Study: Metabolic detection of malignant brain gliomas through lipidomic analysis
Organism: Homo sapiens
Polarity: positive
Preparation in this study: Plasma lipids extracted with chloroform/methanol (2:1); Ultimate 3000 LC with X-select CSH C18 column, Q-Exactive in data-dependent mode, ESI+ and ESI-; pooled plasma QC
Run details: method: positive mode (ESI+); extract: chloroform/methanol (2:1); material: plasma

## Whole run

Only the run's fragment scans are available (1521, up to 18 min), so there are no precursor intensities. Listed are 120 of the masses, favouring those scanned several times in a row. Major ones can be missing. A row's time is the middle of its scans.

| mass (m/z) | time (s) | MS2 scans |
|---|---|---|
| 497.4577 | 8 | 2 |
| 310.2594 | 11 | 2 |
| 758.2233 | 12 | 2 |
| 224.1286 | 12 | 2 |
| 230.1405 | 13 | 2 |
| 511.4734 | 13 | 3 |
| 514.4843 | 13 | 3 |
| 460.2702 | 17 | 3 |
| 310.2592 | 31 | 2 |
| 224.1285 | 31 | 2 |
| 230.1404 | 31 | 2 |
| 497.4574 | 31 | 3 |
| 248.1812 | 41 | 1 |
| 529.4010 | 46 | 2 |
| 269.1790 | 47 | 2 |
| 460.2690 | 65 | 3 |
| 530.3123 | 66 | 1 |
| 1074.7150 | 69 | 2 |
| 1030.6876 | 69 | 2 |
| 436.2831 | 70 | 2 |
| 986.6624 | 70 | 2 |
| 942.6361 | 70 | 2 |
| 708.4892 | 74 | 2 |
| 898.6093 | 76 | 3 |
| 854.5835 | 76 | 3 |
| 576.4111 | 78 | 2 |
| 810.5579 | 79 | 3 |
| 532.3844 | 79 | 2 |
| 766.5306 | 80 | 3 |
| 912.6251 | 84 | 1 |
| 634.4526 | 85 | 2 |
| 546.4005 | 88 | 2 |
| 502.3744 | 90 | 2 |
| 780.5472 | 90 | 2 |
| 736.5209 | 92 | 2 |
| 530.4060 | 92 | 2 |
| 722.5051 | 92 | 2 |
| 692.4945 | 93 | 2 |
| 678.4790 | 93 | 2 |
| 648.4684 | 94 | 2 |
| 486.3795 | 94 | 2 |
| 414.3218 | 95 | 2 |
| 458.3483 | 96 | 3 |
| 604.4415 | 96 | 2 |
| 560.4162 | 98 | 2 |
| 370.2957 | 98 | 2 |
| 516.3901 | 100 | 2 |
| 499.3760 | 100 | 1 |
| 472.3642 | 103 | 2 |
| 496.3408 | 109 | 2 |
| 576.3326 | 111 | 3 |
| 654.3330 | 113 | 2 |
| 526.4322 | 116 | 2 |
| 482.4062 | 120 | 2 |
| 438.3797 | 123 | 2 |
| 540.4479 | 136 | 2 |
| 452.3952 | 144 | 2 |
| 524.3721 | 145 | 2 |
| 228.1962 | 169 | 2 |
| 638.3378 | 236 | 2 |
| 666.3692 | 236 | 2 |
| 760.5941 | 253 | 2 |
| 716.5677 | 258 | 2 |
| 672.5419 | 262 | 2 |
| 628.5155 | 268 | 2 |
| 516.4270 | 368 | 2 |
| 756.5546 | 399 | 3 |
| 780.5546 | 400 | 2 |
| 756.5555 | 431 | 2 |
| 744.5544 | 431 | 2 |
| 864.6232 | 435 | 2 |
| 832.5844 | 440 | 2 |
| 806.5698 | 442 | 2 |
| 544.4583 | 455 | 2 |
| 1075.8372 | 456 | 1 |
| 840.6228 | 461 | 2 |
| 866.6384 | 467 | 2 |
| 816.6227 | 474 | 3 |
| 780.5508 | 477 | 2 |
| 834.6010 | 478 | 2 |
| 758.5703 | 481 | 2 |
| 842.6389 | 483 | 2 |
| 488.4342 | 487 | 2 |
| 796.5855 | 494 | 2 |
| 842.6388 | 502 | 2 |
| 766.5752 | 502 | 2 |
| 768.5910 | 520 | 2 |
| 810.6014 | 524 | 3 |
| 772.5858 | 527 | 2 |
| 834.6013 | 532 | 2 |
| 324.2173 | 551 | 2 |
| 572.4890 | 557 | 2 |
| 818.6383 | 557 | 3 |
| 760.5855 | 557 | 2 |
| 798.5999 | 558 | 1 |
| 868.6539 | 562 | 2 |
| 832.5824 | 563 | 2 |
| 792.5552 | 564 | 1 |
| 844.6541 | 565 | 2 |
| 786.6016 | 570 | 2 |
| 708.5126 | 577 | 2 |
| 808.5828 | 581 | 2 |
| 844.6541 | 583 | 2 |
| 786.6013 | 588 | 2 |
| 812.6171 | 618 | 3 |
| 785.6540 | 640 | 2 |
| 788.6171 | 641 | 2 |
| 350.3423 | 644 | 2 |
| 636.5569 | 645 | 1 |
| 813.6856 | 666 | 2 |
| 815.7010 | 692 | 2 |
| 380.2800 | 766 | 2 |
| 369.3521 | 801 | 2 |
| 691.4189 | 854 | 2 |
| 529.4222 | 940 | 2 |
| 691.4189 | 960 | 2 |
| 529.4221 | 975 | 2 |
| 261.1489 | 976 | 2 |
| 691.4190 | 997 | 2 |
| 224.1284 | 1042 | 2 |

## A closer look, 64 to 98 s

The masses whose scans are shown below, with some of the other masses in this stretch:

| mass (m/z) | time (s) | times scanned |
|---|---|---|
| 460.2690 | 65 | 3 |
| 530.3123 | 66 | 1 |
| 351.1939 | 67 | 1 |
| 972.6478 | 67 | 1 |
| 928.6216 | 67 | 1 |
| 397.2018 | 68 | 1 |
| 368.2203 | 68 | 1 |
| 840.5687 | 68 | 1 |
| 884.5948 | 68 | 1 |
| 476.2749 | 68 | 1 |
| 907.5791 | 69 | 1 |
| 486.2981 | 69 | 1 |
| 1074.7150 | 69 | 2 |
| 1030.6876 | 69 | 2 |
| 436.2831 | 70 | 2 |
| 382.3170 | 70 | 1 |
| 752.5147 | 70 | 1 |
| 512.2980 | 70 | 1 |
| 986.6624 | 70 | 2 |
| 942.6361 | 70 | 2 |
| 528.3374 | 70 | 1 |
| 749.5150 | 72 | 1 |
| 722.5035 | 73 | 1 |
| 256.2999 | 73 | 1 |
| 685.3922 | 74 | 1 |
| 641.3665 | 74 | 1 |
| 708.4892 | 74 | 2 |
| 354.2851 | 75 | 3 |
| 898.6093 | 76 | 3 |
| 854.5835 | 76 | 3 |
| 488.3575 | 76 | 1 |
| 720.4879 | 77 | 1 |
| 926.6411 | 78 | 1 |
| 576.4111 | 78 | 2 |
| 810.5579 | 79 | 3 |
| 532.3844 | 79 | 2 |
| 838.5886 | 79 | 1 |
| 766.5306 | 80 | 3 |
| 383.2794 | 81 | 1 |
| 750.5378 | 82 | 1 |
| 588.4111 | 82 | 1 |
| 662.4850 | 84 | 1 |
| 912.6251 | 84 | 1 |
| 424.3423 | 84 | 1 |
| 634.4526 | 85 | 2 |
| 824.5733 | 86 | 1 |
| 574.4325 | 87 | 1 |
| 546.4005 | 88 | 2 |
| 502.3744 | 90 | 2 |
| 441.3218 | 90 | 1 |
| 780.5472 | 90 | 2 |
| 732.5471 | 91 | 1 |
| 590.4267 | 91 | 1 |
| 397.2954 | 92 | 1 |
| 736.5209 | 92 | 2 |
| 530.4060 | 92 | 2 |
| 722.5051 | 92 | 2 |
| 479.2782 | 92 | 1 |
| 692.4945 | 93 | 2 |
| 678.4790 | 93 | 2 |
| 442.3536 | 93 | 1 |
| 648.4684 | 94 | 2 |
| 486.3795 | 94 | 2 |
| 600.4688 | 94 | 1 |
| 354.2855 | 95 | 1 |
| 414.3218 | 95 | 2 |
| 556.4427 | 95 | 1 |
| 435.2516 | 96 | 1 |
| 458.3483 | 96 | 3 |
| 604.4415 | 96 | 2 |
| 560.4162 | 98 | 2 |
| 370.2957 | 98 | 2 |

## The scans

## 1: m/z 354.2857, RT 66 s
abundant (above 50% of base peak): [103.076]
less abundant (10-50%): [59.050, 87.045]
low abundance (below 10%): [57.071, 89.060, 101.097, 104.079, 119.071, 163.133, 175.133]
C17H40NO6+; most likely C17H36O6 as [M+NH4]+. No structure assigned. Confidence 0.95. Class: Organooxygen compounds.
Possible structures for C17H36O6 [M+NH4]+ (probability):
- CCCCOCCOCCOCOCCOCCOCCCC (0.42)
- none of these (0.58)
Assigned peaks:
- 175.133 C9H19O3+
- 103.076 C5H11O2+
- 87.045 C4H7O2+
- 59.050 C3H7O+

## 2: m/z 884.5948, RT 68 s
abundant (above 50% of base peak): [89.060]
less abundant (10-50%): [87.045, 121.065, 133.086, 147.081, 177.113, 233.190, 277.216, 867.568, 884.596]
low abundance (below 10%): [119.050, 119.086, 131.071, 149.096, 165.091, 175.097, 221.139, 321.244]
[M+NH4]+ of C44H82O16; best candidate, uncertain: CC(C)(C)CC(C)(C)c1ccc(OCCOCCOCCOCCOCCOCCOCCOCCOCCOCCOCCOCCOCCOCCOCCO)cc1. Confidence 0.56.
Possible structures for C44H82O16 [M+NH4]+ (probability):
- CC(C)(C)CC(C)(C)c1ccc(OCCOCCOCCOCCOCCOCCOCCOCCOCCOCCOCCOCCOCCOCCOCCO)cc1 (0.56)
- none of these (0.44)
Assigned peaks:
- 884.596 precursor
- 321.244 C20H33O3+
- 221.139 C10H21O5+
- 177.113 C8H17O4+
- 175.097 C8H15O4+
- 165.091 C10H13O2+
- 149.096 C10H13O+
- 147.081 C10H11O+
- 133.086 C6H13O3+
- 131.071 C6H11O3+
- 121.065 C8H9O+
- 89.060 C4H9O2+
- 87.045 C4H7O2+

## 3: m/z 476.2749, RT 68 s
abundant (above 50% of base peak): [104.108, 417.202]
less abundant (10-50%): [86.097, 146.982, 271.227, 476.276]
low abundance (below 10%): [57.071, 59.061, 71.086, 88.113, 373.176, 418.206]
A weak lead: LPC 13:0, C21H44NO7P, [M+Na]+. Confidence 0.67.
Assigned peaks:
- 476.276 precursor
- 146.982 C2H5NaO4P+
- 104.108 C5H14NO+
- 86.097 C5H12N+

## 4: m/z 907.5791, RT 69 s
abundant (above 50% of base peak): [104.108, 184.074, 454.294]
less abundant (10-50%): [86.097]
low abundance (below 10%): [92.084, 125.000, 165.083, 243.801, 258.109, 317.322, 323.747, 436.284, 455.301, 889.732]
Elutes with scan 3, and the two masses fit one molecule, C21H44NO7P, as [M+Na]+ there and [2M+H]+ here. That would make the ion C42H89N2O14P2+.
Assigned peaks:
- 436.284 C21H43NO6P+
- 184.074 C5H15NO4P+
- 125.000 C2H6O4P+
- 104.108 C5H14NO+
- 86.097 C5H12N+

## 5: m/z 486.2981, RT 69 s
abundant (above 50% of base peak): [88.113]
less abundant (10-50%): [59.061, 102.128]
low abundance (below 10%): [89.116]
Ranked ion formulas (unconfirmed): C25H45NO6P+, score 0.50. If right, neutral C25H44NO6P, [M+H]+. Assuming C25H45NO6P+: peaks explained: 102.128 C6H16N+, 88.113 C5H14N+. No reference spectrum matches.

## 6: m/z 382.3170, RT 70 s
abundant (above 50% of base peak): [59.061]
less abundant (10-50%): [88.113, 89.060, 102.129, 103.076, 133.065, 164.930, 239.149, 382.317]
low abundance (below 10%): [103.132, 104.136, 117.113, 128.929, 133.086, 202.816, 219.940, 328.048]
By mass alone: 103.076 C5H11O2+, 102.129 C6H16N+, 89.060 C4H9O2+, 88.113 C5H14N+. No formula scored well. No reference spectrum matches.

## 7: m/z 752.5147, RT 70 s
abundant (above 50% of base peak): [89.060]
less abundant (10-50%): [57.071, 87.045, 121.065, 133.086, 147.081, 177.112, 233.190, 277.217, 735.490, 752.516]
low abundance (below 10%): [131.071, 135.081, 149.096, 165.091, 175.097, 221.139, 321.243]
[M+NH4]+ of C38H70O13, probably CC(C)(C)CC(C)(C)c1ccc(OCCOCCOCCOCCOCCOCCOCCOCCOCCOCCOCCOCCO)cc1. Confidence 0.74. Class: Benzene and substituted derivatives.
Possible structures for C38H70O13 [M+NH4]+ (probability):
- CC(C)(C)CC(C)(C)c1ccc(OCCOCCOCCOCCOCCOCCOCCOCCOCCOCCOCCOCCO)cc1 (0.74)
- CCCCCCCCc1ccc(OCCOCCOCCOCCOCCOCCOCCOCCOCCOCCOCCOCCO)cc1 (0.04)
- none of these (0.22)
Assigned peaks:
- 752.516 precursor
- 321.243 C20H33O3+
- 277.217 C18H29O2+
- 233.190 C16H25O+
- 221.139 C10H21O5+
- 177.112 C8H17O4+
- 175.097 C8H15O4+
- 165.091 C10H13O2+
- 149.096 C10H13O+
- 147.081 C10H11O+
- 133.086 C6H13O3+
- 131.071 C6H11O3+
- 121.065 C8H9O+
- 89.060 C4H9O2+
- 87.045 C4H7O2+
- 57.071 C4H9+

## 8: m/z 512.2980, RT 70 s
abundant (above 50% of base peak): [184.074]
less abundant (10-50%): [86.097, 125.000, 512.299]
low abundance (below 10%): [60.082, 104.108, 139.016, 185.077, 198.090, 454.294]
A weak lead: PC 15:0;O, C23H46NO9P, [M+H]+. Confidence 0.68.
Assigned peaks:
- 512.299 precursor
- 198.090 C6H17NO4P+
- 184.074 C5H15NO4P+
- 139.016 C3H8O4P+
- 125.000 C2H6O4P+
- 104.108 C5H14NO+
- 86.097 C5H12N+
- 60.082 C3H10N+

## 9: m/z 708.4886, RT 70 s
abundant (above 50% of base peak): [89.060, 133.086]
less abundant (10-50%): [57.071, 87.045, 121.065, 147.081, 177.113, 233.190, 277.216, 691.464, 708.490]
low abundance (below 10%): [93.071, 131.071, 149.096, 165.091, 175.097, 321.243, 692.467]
[M+NH4]+ of C36H66O12; best candidate, uncertain: Octoxynol-11, CC(C)(C)CC(C)(C)c1ccc(OCCOCCOCCOCCOCCOCCOCCOCCOCCOCCOCCO)cc1. Confidence 0.57.
Possible structures for C36H66O12 [M+NH4]+ (probability):
- Octoxynol-11, CC(C)(C)CC(C)(C)c1ccc(OCCOCCOCCOCCOCCOCCOCCOCCOCCOCCOCCO)cc1 (0.57)
- CCCCCCCCc1ccc(OCCOCCOCCOCCOCCOCCOCCOCCOCCOCCOCCO)cc1 (0.08)
- none of these (0.35)
Assigned peaks:
- 708.490 precursor
- 233.190 C16H25O+
- 177.113 C8H17O4+
- 175.097 C8H15O4+
- 165.091 C10H13O2+
- 149.096 C10H13O+
- 147.081 C10H11O+
- 133.086 C6H13O3+
- 131.071 C6H11O3+
- 121.065 C8H9O+
- 93.071 C7H9+
- 89.060 C4H9O2+
- 87.045 C4H7O2+
- 57.071 C4H9+

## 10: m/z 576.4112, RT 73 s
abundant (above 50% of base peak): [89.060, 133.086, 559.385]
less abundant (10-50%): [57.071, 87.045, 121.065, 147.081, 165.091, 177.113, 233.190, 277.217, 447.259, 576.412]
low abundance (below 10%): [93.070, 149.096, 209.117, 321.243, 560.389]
[M+NH4]+ of C30H54O9; best candidate, uncertain: Anapoe-X-114, CC(C)(C)CC(C)(C)c1ccc(OCCOCCOCCOCCOCCOCCOCCOCCO)cc1. Confidence 0.54.
Possible structures for C30H54O9 [M+NH4]+ (probability):
- Anapoe-X-114, CC(C)(C)CC(C)(C)c1ccc(OCCOCCOCCOCCOCCOCCOCCOCCO)cc1 (0.54)
- CCCCCCCCc1ccc(OCCOCCOCCOCCOCCOCCOCCOCCO)cc1 (0.11)
- none of these (0.35)
Assigned peaks:
- 576.412 precursor
- 233.190 C16H25O+
- 209.117 C12H17O3+
- 177.113 C8H17O4+
- 165.091 C10H13O2+
- 149.096 C10H13O+
- 147.081 C10H11O+
- 133.086 C6H13O3+
- 121.065 C8H9O+
- 93.070 C7H9+
- 89.060 C4H9O2+
- 87.045 C4H7O2+
- 57.071 C4H9+

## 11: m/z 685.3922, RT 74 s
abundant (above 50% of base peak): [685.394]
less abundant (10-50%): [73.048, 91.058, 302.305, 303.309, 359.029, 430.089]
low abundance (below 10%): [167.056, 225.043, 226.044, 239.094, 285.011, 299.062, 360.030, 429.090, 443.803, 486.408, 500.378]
Reads as siloxane background ion. This scan alone may not settle the call. Confidence 0.93.

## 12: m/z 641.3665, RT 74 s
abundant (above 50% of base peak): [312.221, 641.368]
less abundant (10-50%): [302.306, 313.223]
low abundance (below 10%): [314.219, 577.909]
Composition C32H58KO10+; not identified further. This ion alone may not settle the call.

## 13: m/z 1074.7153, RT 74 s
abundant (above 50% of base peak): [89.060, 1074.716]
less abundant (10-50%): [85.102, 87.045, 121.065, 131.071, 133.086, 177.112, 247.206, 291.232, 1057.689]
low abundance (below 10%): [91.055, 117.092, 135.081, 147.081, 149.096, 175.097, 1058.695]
By mass alone: 135.081 C9H11O+, 133.086 C6H13O3+, 131.071 C6H11O3+, 121.065 C8H9O+, 117.092 C6H13O2+, 91.055 C7H7+, 89.060 C4H9O2+, 87.045 C4H7O2+, 85.102 C6H13+. No formula scored well. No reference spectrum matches.

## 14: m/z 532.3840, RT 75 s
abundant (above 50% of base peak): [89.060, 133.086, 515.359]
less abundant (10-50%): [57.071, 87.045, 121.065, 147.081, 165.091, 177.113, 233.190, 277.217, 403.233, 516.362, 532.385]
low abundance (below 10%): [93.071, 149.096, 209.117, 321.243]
[M+NH4]+ of C28H50O8, probably CC(C)(C)CC(C)(C)c1ccc(OCCOCCOCCOCCOCCOCCOCCO)cc1. Confidence 0.75. Class: Benzene and substituted derivatives.
Possible structures for C28H50O8 [M+NH4]+ (probability):
- CC(C)(C)CC(C)(C)c1ccc(OCCOCCOCCOCCOCCOCCOCCO)cc1 (0.75)
- none of these (0.25)
Assigned peaks:
- 532.385 precursor
- 233.190 C16H25O+
- 209.117 C12H17O3+
- 165.091 C10H13O2+
- 149.096 C10H13O+
- 147.081 C10H11O+
- 121.065 C8H9O+
- 93.071 C7H9+
- 87.045 C4H7O2+
- 57.071 C4H9+

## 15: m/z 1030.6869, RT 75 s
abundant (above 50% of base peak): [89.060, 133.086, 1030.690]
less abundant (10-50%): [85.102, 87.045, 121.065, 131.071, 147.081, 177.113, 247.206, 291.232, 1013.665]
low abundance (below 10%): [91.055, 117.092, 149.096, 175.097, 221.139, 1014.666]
[M+NH4]+ of C51H96O19, probably CCCCCCCCCc1ccc(OCCOCCOCCOCCOCCOCCOCCOCCOCCOCCOCCOCCOCCOCCOCCOCCOCCOCCO)cc1. Confidence 0.74.
Possible structures for C51H96O19 [M+NH4]+ (probability):
- CCCCCCCCCc1ccc(OCCOCCOCCOCCOCCOCCOCCOCCOCCOCCOCCOCCOCCOCCOCCOCCOCCOCCO)cc1 (0.74)
- none of these (0.26)
Assigned peaks:
- 1030.690 precursor
- 1013.665 C51H97O19+
- 247.206 C17H27O+
- 221.139 C10H21O5+
- 177.113 C8H17O4+
- 175.097 C8H15O4+
- 149.096 C10H13O+
- 147.081 C10H11O+
- 133.086 C6H13O3+
- 131.071 C6H11O3+
- 121.065 C8H9O+
- 117.092 C6H13O2+
- 91.055 C7H7+ benzyl/tropylium
- 89.060 C4H9O2+
- 87.045 C4H7O2+
- 85.102 C6H13+

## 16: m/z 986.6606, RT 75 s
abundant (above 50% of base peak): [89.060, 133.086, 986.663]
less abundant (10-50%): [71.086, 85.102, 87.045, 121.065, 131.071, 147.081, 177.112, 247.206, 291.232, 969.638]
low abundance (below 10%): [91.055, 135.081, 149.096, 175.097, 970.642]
Tentatively CCCCCCCCCc1ccc(OCCOCCOCCOCCOCCOCCOCCOCCOCCOCCOCCOCCOCCOCCOCCOCCOCCO)cc1 or a related isomer (C49H92O18, [M+NH4]+). Confidence 0.52. Class: Phenol ethers.
Possible structures for C49H92O18 [M+NH4]+ (probability):
- CCCCCCCCCc1ccc(OCCOCCOCCOCCOCCOCCOCCOCCOCCOCCOCCOCCOCCOCCOCCOCCOCCO)cc1 (0.37)
- CCCCCCC(C)(C)c1ccc(OCCOCCOCCOCCOCCOCCOCCOCCOCCOCCOCCOCCOCCOCCOCCOCCOCCO)cc1 (0.08)
- CCCCCC(C)(CC)c1ccc(OCCOCCOCCOCCOCCOCCOCCOCCOCCOCCOCCOCCOCCOCCOCCOCCOCCO)cc1 (0.07)
- none of these (0.48)
Assigned peaks:
- 986.663 precursor
- 969.638 C49H93O18+
- 177.112 C8H17O4+
- 175.097 C8H15O4+
- 149.096 C10H13O+
- 147.081 C10H11O+
- 135.081 C9H11O+
- 133.086 C6H13O3+
- 131.071 C6H11O3+
- 121.065 C8H9O+
- 91.055 C7H7+
- 89.060 C4H9O2+
- 87.045 C4H7O2+
- 85.102 C6H13+
- 71.086 C5H11+

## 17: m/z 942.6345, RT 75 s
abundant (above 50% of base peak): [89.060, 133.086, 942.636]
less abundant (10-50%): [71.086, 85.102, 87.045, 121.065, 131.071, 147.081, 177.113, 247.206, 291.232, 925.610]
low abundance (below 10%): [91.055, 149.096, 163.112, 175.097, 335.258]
Tentatively CCCCCCCCCc1ccc(OCCOCCOCCOCCOCCOCCOCCOCCOCCOCCOCCOCCOCCOCCOCCOCCO)cc1 or a related isomer (C47H88O17, [M+NH4]+). Confidence 0.52.
Possible structures for C47H88O17 [M+NH4]+ (probability):
- CCCCCCCCCc1ccc(OCCOCCOCCOCCOCCOCCOCCOCCOCCOCCOCCOCCOCCOCCOCCOCCO)cc1 (0.37)
- CCCCCCC(C)(C)c1ccc(OCCOCCOCCOCCOCCOCCOCCOCCOCCOCCOCCOCCOCCOCCOCCOCCO)cc1 (0.07)
- CCCCCC(C)(CC)c1ccc(OCCOCCOCCOCCOCCOCCOCCOCCOCCOCCOCCOCCOCCOCCOCCOCCO)cc1 (0.06)
- CCCC(C)(CC(C)C)c1ccc(OCCOCCOCCOCCOCCOCCOCCOCCOCCOCCOCCOCCOCCOCCOCCOCCO)cc1 (0.06)
- none of these (0.44)
Assigned peaks:
- 942.636 precursor
- 247.206 C17H27O+
- 177.113 C8H17O4+
- 175.097 C8H15O4+
- 163.112 C11H15O+
- 149.096 C10H13O+
- 147.081 C10H11O+
- 133.086 C6H13O3+
- 131.071 C6H11O3+
- 121.065 C8H9O+
- 91.055 C7H7+
- 89.060 C4H9O2+
- 87.045 C4H7O2+
- 85.102 C6H13+
- 71.086 C5H11+

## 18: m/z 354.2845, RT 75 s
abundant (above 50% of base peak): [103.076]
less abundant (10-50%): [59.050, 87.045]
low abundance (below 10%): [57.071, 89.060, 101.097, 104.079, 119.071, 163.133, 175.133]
C17H40NO6+; most likely C17H36O6 as [M+NH4]+. No structure assigned. Confidence 0.95. Class: Organooxygen compounds.
Possible structures for C17H36O6 [M+NH4]+ (probability):
- CCCCOCCOCCOCOCCOCCOCCCC (0.42)
- none of these (0.58)
Assigned peaks:
- 175.133 C9H19O3+
- 103.076 C5H11O2+
- 87.045 C4H7O2+
- 59.050 C3H7O+

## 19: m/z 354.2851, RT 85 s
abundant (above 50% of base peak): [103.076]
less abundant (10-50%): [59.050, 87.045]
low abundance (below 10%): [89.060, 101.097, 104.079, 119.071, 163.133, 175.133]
C17H40NO6+; most likely C17H36O6 as [M+NH4]+. No structure assigned. Confidence 0.95. Class: Organooxygen compounds.
Possible structures for C17H36O6 [M+NH4]+ (probability):
- CCCCOCCOCCOCOCCOCCOCCCC (0.42)
- none of these (0.58)
Assigned peaks:
- 175.133 C9H19O3+
- 103.076 C5H11O2+
- 87.045 C4H7O2+
- 59.050 C3H7O+

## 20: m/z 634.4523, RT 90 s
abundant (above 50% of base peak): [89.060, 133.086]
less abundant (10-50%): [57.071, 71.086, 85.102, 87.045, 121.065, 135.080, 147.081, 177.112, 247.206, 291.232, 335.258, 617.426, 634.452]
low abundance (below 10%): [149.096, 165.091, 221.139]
C33H60O10, seen as [M+NH4]+. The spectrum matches Nonoxynol-9, CCCCCCCCCc1ccc(OCCOCCOCCOCCOCCOCCOCCOCCOCCO)cc1 (MSI level 2). (Phenol ethers).
Assigned peaks:
- 634.452 precursor
- 247.206 C17H27O+
- 221.139 C10H21O5+
- 177.112 C8H17O4+
- 165.091 C10H13O2+
- 149.096 C10H13O+
- 147.081 C10H11O+
- 135.080 C9H11O+
- 133.086 C6H13O3+
- 121.065 C8H9O+
- 89.060 C4H9O2+
- 87.045 C4H7O2+
- 85.102 C6H13+
- 71.086 C5H11+
- 57.071 C4H9+

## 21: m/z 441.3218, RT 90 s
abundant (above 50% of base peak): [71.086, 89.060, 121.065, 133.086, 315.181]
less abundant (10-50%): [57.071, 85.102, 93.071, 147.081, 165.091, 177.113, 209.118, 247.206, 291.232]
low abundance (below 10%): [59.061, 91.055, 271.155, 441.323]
Tentatively CCCCCCC(C)(C)c1ccc(OCCOCCOCCOCCOCCO)cc1 or a related isomer (C25H44O6, [M+H]+). Confidence 0.51. Class: Benzene and substituted derivatives.
Possible structures for C25H44O6 [M+H]+ (probability):
- CCCCCCC(C)(C)c1ccc(OCCOCCOCCOCCOCCO)cc1 (0.19)
- CCCCCCCCCc1ccc(OCCOCCOCCOCCOCCO)cc1 (0.13)
- none of these (0.68)
Assigned peaks:
- 441.323 precursor
- 315.181 C16H27O6+
- 291.232 C19H31O2+
- 271.155 C14H23O5+
- 247.206 C17H27O+
- 209.118 C12H17O3+
- 165.091 C10H13O2+
- 147.081 C10H11O+
- 121.065 C8H9O+
- 93.071 C7H9+
- 91.055 C7H7+
- 85.102 C6H13+
- 71.086 C5H11+
- 57.071 C4H9+

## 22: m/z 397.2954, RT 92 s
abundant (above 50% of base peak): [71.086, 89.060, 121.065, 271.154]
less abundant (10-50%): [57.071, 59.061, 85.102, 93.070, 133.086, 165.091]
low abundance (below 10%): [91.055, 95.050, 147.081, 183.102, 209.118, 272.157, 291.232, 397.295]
C23H41O5+; most likely C23H40O5 as [M+H]+. No structure assigned. Confidence 0.99. Class: Phenol ethers.
Possible structures for C23H40O5 [M+H]+ (probability):
- CCCCCCC(C)(C)c1ccc(OCCOCCOCCOCCO)cc1 (0.08)
- nonoxynol 4, CCCCCCCCCc1ccc(OCCOCCOCCOCCO)cc1 (0.07)
- none of these (0.85)
Assigned peaks:
- 397.295 precursor
- 209.118 C12H17O3+
- 165.091 C10H13O2+
- 147.081 C10H11O+
- 121.065 C8H9O+
- 95.050 C6H7O+
- 93.070 C7H9+
- 91.055 C7H7+
- 85.102 C6H13+
- 71.086 C5H11+
- 57.071 C4H9+

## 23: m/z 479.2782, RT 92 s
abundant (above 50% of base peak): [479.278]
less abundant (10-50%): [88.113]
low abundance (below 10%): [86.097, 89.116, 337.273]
Elutes with scan 21, and the two masses fit one molecule, C25H44O6, as [M+H]+ there and [M+K]+ here. The ion is then C25H44KO6+.

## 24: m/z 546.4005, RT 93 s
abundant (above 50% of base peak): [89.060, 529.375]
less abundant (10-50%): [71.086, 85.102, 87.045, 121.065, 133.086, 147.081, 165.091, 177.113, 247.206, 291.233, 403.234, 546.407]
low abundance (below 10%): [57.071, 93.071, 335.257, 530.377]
Composition C29H56NO8+; not identified further. Confidence 1.00. Class: Benzene and substituted derivatives.
Assigned peaks:
- 546.407 precursor
- 529.375 C29H53O8+
- 403.234 C20H35O8+
- 291.233 C19H31O2+
- 247.206 C17H27O+
- 165.091 C10H13O2+
- 147.081 C10H11O+
- 121.065 C8H9O+
- 93.071 C7H9+
- 87.045 C4H7O2+
- 85.102 C6H13+
- 71.086 C5H11+
- 57.071 C4H9+

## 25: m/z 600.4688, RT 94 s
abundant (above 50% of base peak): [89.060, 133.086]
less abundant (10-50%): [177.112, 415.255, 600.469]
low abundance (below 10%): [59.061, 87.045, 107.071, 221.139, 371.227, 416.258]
Likely Polidocanol, CCCCCCCCCCCCOCCOCCOCCOCCOCCOCCOCCOCCOCCO or a close isomer (C30H62O10, [M+NH4]+). Confidence 0.72. Class: Organooxygen compounds.
Assigned peaks:
- 600.469 precursor
- 177.112 C8H17O4+
- 133.086 C6H13O3+
- 89.060 C4H9O2+
- 87.045 C4H7O2+

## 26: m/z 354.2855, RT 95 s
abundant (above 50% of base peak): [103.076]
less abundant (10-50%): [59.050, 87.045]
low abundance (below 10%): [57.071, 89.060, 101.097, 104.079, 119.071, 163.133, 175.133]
C17H40NO6+; most likely C17H36O6 as [M+NH4]+. No structure assigned. Confidence 0.95. Class: Organooxygen compounds.
Possible structures for C17H36O6 [M+NH4]+ (probability):
- CCCCOCCOCCOCOCCOCCOCCCC (0.42)
- none of these (0.58)
Assigned peaks:
- 175.133 C9H19O3+
- 103.076 C5H11O2+
- 87.045 C4H7O2+
- 59.050 C3H7O+

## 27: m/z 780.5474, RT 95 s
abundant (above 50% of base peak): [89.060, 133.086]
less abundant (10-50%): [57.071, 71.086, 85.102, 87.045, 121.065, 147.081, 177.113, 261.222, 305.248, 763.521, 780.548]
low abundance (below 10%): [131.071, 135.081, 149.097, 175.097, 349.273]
C40H78NO13+; most likely C40H74O13 as [M+NH4]+. No structure assigned. Confidence 0.90.
Possible structures for C40H74O13 [M+NH4]+ (probability):
- CCCCCCCCCCc1ccc(OCCOCCOCCOCCOCCOCCOCCOCCOCCOCCOCCOCCO)cc1 (in silico) (0.13)
- none of these (0.87)
Assigned peaks:
- 780.548 precursor
- 305.248 C20H33O2+
- 177.113 C8H17O4+
- 175.097 C8H15O4+
- 149.097 C10H13O+
- 147.081 C10H11O+
- 135.081 C9H11O+
- 133.086 C6H13O3+
- 131.071 C6H11O3+
- 121.065 C8H9O+
- 89.060 C4H9O2+
- 87.045 C4H7O2+
- 85.102 C6H13+
- 71.086 C5H11+
- 57.071 C4H9+

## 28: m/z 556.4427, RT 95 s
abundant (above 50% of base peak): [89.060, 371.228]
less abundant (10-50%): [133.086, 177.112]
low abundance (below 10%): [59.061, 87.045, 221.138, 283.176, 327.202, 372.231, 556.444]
Likely Octaethylene glycol monododecyl ether, CCCCCCCCCCCCOCCOCCOCCOCCOCCOCCOCCOCCO or a close isomer (C28H58O9, [M+NH4]+). Confidence 0.74. Class: Organooxygen compounds.
Assigned peaks:
- 556.444 precursor
- 177.112 C8H17O4+
- 133.086 C6H13O3+
- 89.060 C4H9O2+
- 87.045 C4H7O2+

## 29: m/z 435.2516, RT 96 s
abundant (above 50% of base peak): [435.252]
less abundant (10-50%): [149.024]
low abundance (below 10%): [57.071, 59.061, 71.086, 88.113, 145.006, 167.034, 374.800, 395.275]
Elutes with scan 22, and together they fit one molecule, C23H40O5, as [M+H]+ there and [M+K]+ here. Without that clue: By mass alone: 149.024 C8H5O3+, 88.113 C5H14N+, 59.061 C2H7N2+, 57.071 C4H9+. No formula scored well. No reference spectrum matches.

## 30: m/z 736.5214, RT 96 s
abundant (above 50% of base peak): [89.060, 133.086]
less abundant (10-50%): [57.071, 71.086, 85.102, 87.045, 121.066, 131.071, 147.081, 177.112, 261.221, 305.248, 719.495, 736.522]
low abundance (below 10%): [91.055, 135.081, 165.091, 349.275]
C38H74NO12+; most likely C38H70O12 as [M+NH4]+. No structure assigned. Confidence 0.91. Class: Phenol ethers.
Possible structures for C38H70O12 [M+NH4]+ (probability):
- CCCCCCCCCCc1ccc(OCCOCCOCCOCCOCCOCCOCCOCCOCCOCCOCCO)cc1 (in silico) (0.16)
- none of these (0.84)
Assigned peaks:
- 736.522 precursor
- 349.275 C22H37O3+
- 165.091 C10H13O2+
- 147.081 C10H11O+
- 135.081 C9H11O+
- 133.086 C6H13O3+
- 131.071 C6H11O3+
- 121.066 C8H9O+
- 91.055 C7H7+
- 89.060 C4H9O2+
- 87.045 C4H7O2+
- 85.102 C6H13+
- 71.086 C5H11+
- 57.071 C4H9+

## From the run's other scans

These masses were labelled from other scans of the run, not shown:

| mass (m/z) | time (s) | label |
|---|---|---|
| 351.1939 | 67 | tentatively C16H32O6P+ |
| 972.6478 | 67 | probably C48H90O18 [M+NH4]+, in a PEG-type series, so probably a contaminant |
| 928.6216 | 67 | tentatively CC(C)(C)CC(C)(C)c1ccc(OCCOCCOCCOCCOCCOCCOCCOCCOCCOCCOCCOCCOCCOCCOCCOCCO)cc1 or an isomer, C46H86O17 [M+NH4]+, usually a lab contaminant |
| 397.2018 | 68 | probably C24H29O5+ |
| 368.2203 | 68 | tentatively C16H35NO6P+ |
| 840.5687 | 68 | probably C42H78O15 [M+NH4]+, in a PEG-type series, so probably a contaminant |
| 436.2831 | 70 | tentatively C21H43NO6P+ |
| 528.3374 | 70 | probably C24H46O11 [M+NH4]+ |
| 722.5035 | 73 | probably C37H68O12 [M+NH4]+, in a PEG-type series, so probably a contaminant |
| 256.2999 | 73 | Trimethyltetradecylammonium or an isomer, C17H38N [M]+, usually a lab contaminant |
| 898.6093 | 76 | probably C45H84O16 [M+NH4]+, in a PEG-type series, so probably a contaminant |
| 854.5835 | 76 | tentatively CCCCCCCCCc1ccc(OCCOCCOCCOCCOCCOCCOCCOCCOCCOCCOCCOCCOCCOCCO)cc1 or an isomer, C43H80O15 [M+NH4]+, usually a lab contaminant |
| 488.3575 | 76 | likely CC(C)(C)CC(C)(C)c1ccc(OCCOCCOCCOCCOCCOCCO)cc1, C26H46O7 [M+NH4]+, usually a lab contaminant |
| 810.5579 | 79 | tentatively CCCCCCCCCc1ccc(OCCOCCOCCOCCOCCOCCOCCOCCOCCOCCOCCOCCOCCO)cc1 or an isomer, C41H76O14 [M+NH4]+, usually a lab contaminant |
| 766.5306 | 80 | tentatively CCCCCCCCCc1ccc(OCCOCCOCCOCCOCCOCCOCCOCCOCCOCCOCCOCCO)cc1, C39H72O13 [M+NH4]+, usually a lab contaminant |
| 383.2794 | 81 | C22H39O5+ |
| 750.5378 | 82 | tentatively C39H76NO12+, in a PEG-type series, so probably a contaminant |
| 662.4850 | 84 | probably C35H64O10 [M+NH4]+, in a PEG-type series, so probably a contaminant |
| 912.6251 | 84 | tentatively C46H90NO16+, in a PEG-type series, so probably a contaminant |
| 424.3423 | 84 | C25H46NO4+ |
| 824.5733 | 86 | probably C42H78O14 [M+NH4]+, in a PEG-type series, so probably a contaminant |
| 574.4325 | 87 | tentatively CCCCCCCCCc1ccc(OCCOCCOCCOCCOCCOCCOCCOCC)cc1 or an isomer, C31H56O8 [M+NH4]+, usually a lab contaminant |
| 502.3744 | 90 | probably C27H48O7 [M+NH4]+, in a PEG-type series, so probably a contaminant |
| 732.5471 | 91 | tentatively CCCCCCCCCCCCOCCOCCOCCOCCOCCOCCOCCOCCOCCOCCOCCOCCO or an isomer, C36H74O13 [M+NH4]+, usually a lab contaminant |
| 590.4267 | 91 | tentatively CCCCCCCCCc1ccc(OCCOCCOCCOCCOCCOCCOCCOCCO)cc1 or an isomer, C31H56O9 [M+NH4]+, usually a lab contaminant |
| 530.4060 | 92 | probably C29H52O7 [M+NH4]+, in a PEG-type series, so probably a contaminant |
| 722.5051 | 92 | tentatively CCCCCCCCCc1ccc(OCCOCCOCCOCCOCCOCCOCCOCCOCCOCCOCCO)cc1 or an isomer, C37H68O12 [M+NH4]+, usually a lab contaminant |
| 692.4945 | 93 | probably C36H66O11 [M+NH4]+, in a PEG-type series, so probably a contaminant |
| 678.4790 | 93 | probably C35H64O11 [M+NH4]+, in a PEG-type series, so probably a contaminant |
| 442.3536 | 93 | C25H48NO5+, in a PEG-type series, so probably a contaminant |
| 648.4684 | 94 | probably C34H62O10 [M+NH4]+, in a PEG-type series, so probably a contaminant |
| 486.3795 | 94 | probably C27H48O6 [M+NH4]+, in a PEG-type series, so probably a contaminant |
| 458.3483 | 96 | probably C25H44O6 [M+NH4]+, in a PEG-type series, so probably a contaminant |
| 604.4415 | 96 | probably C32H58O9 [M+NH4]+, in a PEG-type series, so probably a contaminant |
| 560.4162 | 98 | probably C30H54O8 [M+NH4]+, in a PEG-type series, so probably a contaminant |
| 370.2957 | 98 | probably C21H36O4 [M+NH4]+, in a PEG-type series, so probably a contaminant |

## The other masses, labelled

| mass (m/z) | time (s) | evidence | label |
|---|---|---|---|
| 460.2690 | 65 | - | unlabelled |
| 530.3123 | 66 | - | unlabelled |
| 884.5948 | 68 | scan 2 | tentatively CC(C)(C)CC(C)(C)c1ccc(OCCOCCOCCOCCOCCOCCOCCOCCOCCOCCOCCOCCOCCOCCOCCO)cc1, C44H82O16 [M+NH4]+, usually a lab contaminant |
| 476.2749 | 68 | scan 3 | tentatively LPC 13:0, C21H44NO7P [M+Na]+, often an added standard |
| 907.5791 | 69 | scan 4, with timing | probably [2M+H]+ of the molecule that gives 476.2749 (tentatively LPC 13:0), often an added standard |
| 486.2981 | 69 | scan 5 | unlabelled |
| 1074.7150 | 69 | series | probably an ethoxylated polymer, in a series 44.026 Da apart in neutral mass |
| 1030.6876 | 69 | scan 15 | likely CCCCCCCCCc1ccc(OCCOCCOCCOCCOCCOCCOCCOCCOCCOCCOCCOCCOCCOCCOCCOCCOCCOCCO)cc1, C51H96O19 [M+NH4]+, usually a lab contaminant |
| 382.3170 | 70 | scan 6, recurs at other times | unlabelled (perhaps background, or a peak's tail) |
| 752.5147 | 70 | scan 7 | likely CC(C)(C)CC(C)(C)c1ccc(OCCOCCOCCOCCOCCOCCOCCOCCOCCOCCOCCOCCO)cc1, C38H70O13 [M+NH4]+, usually a lab contaminant |
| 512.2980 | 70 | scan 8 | tentatively PC 15:0;O, C23H46NO9P [M+H]+ |
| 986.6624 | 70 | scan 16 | tentatively CCCCCCCCCc1ccc(OCCOCCOCCOCCOCCOCCOCCOCCOCCOCCOCCOCCOCCOCCOCCOCCOCCO)cc1 or an isomer, C49H92O18 [M+NH4]+, usually a lab contaminant |
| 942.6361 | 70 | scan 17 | tentatively CCCCCCCCCc1ccc(OCCOCCOCCOCCOCCOCCOCCOCCOCCOCCOCCOCCOCCOCCOCCOCCO)cc1 or an isomer, C47H88O17 [M+NH4]+, usually a lab contaminant |
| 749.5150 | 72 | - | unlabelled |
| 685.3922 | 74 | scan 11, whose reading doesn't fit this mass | unlabelled |
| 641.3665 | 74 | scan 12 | probably C32H58KO10+ |
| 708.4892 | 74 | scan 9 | tentatively Octoxynol-11, C36H66O12 [M+NH4]+, usually a lab contaminant |
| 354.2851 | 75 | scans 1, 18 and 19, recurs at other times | probably C17H36O6 [M+NH4]+ (perhaps background, or a peak's tail) |
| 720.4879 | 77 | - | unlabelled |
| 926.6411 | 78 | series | probably an ethoxylated polymer, in a series 44.026 Da apart in neutral mass |
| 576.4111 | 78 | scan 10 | tentatively Anapoe-X-114, C30H54O9 [M+NH4]+, usually a lab contaminant |
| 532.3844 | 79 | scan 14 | likely CC(C)(C)CC(C)(C)c1ccc(OCCOCCOCCOCCOCCOCCOCCO)cc1, C28H50O8 [M+NH4]+, usually a lab contaminant |
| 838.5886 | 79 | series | probably an ethoxylated polymer, in a series 44.026 Da apart in neutral mass |
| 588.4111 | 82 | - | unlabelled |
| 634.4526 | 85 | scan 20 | putatively Nonoxynol-9, C33H60O10 [M+NH4]+, usually a lab contaminant |
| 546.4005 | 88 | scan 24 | C29H56NO8+, in a PEG-type series, so probably a contaminant |
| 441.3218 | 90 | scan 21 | tentatively CCCCCCC(C)(C)c1ccc(OCCOCCOCCOCCOCCO)cc1 or an isomer, C25H44O6 [M+H]+, usually a lab contaminant |
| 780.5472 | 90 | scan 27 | probably C40H74O13 [M+NH4]+, in a PEG-type series, so probably a contaminant |
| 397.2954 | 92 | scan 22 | probably C23H40O5 [M+H]+ |
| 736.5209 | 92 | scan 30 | probably C38H70O12 [M+NH4]+, in a PEG-type series, so probably a contaminant |
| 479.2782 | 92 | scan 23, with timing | probably [M+K]+ of the molecule that gives 441.3218 (tentatively CCCCCCC(C)(C)c1ccc(OCCOCCOCCOCCOCCO)cc1 or an isomer), usually a lab contaminant |
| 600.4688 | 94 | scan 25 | likely Polidocanol or an isomer, C30H62O10 [M+NH4]+, usually a lab contaminant |
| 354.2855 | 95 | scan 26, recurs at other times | probably C17H36O6 [M+NH4]+ (perhaps background, or a peak's tail) |
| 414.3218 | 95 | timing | probably [M+NH4]+ of the molecule that gives 397.2954 (C23H40O5) |
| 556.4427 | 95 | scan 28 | likely Octaethylene glycol monododecyl ether or an isomer, C28H58O9 [M+NH4]+, usually a lab contaminant |
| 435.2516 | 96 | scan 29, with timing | probably [M+K]+ of the molecule that gives 397.2954 (C23H40O5) |

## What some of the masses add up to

- At 68 s, 2 masses probably come from one molecule, tentatively LPC 13:0 (C21H44NO7P), often an added standard: 476.2749 [M+Na]+ and 907.5791 [2M+H]+.
- At 90 s, 2 masses probably come from one molecule, tentatively CCCCCCC(C)(C)c1ccc(OCCOCCOCCOCCOCCO)cc1 or an isomer (C25H44O6), usually a lab contaminant: 441.3218 [M+H]+ and 479.2782 [M+K]+.
- At 92 s, 3 masses probably come from one molecule, C23H40O5: 397.2954 [M+H]+, 414.3218 [M+NH4]+ and 435.2516 [M+K]+.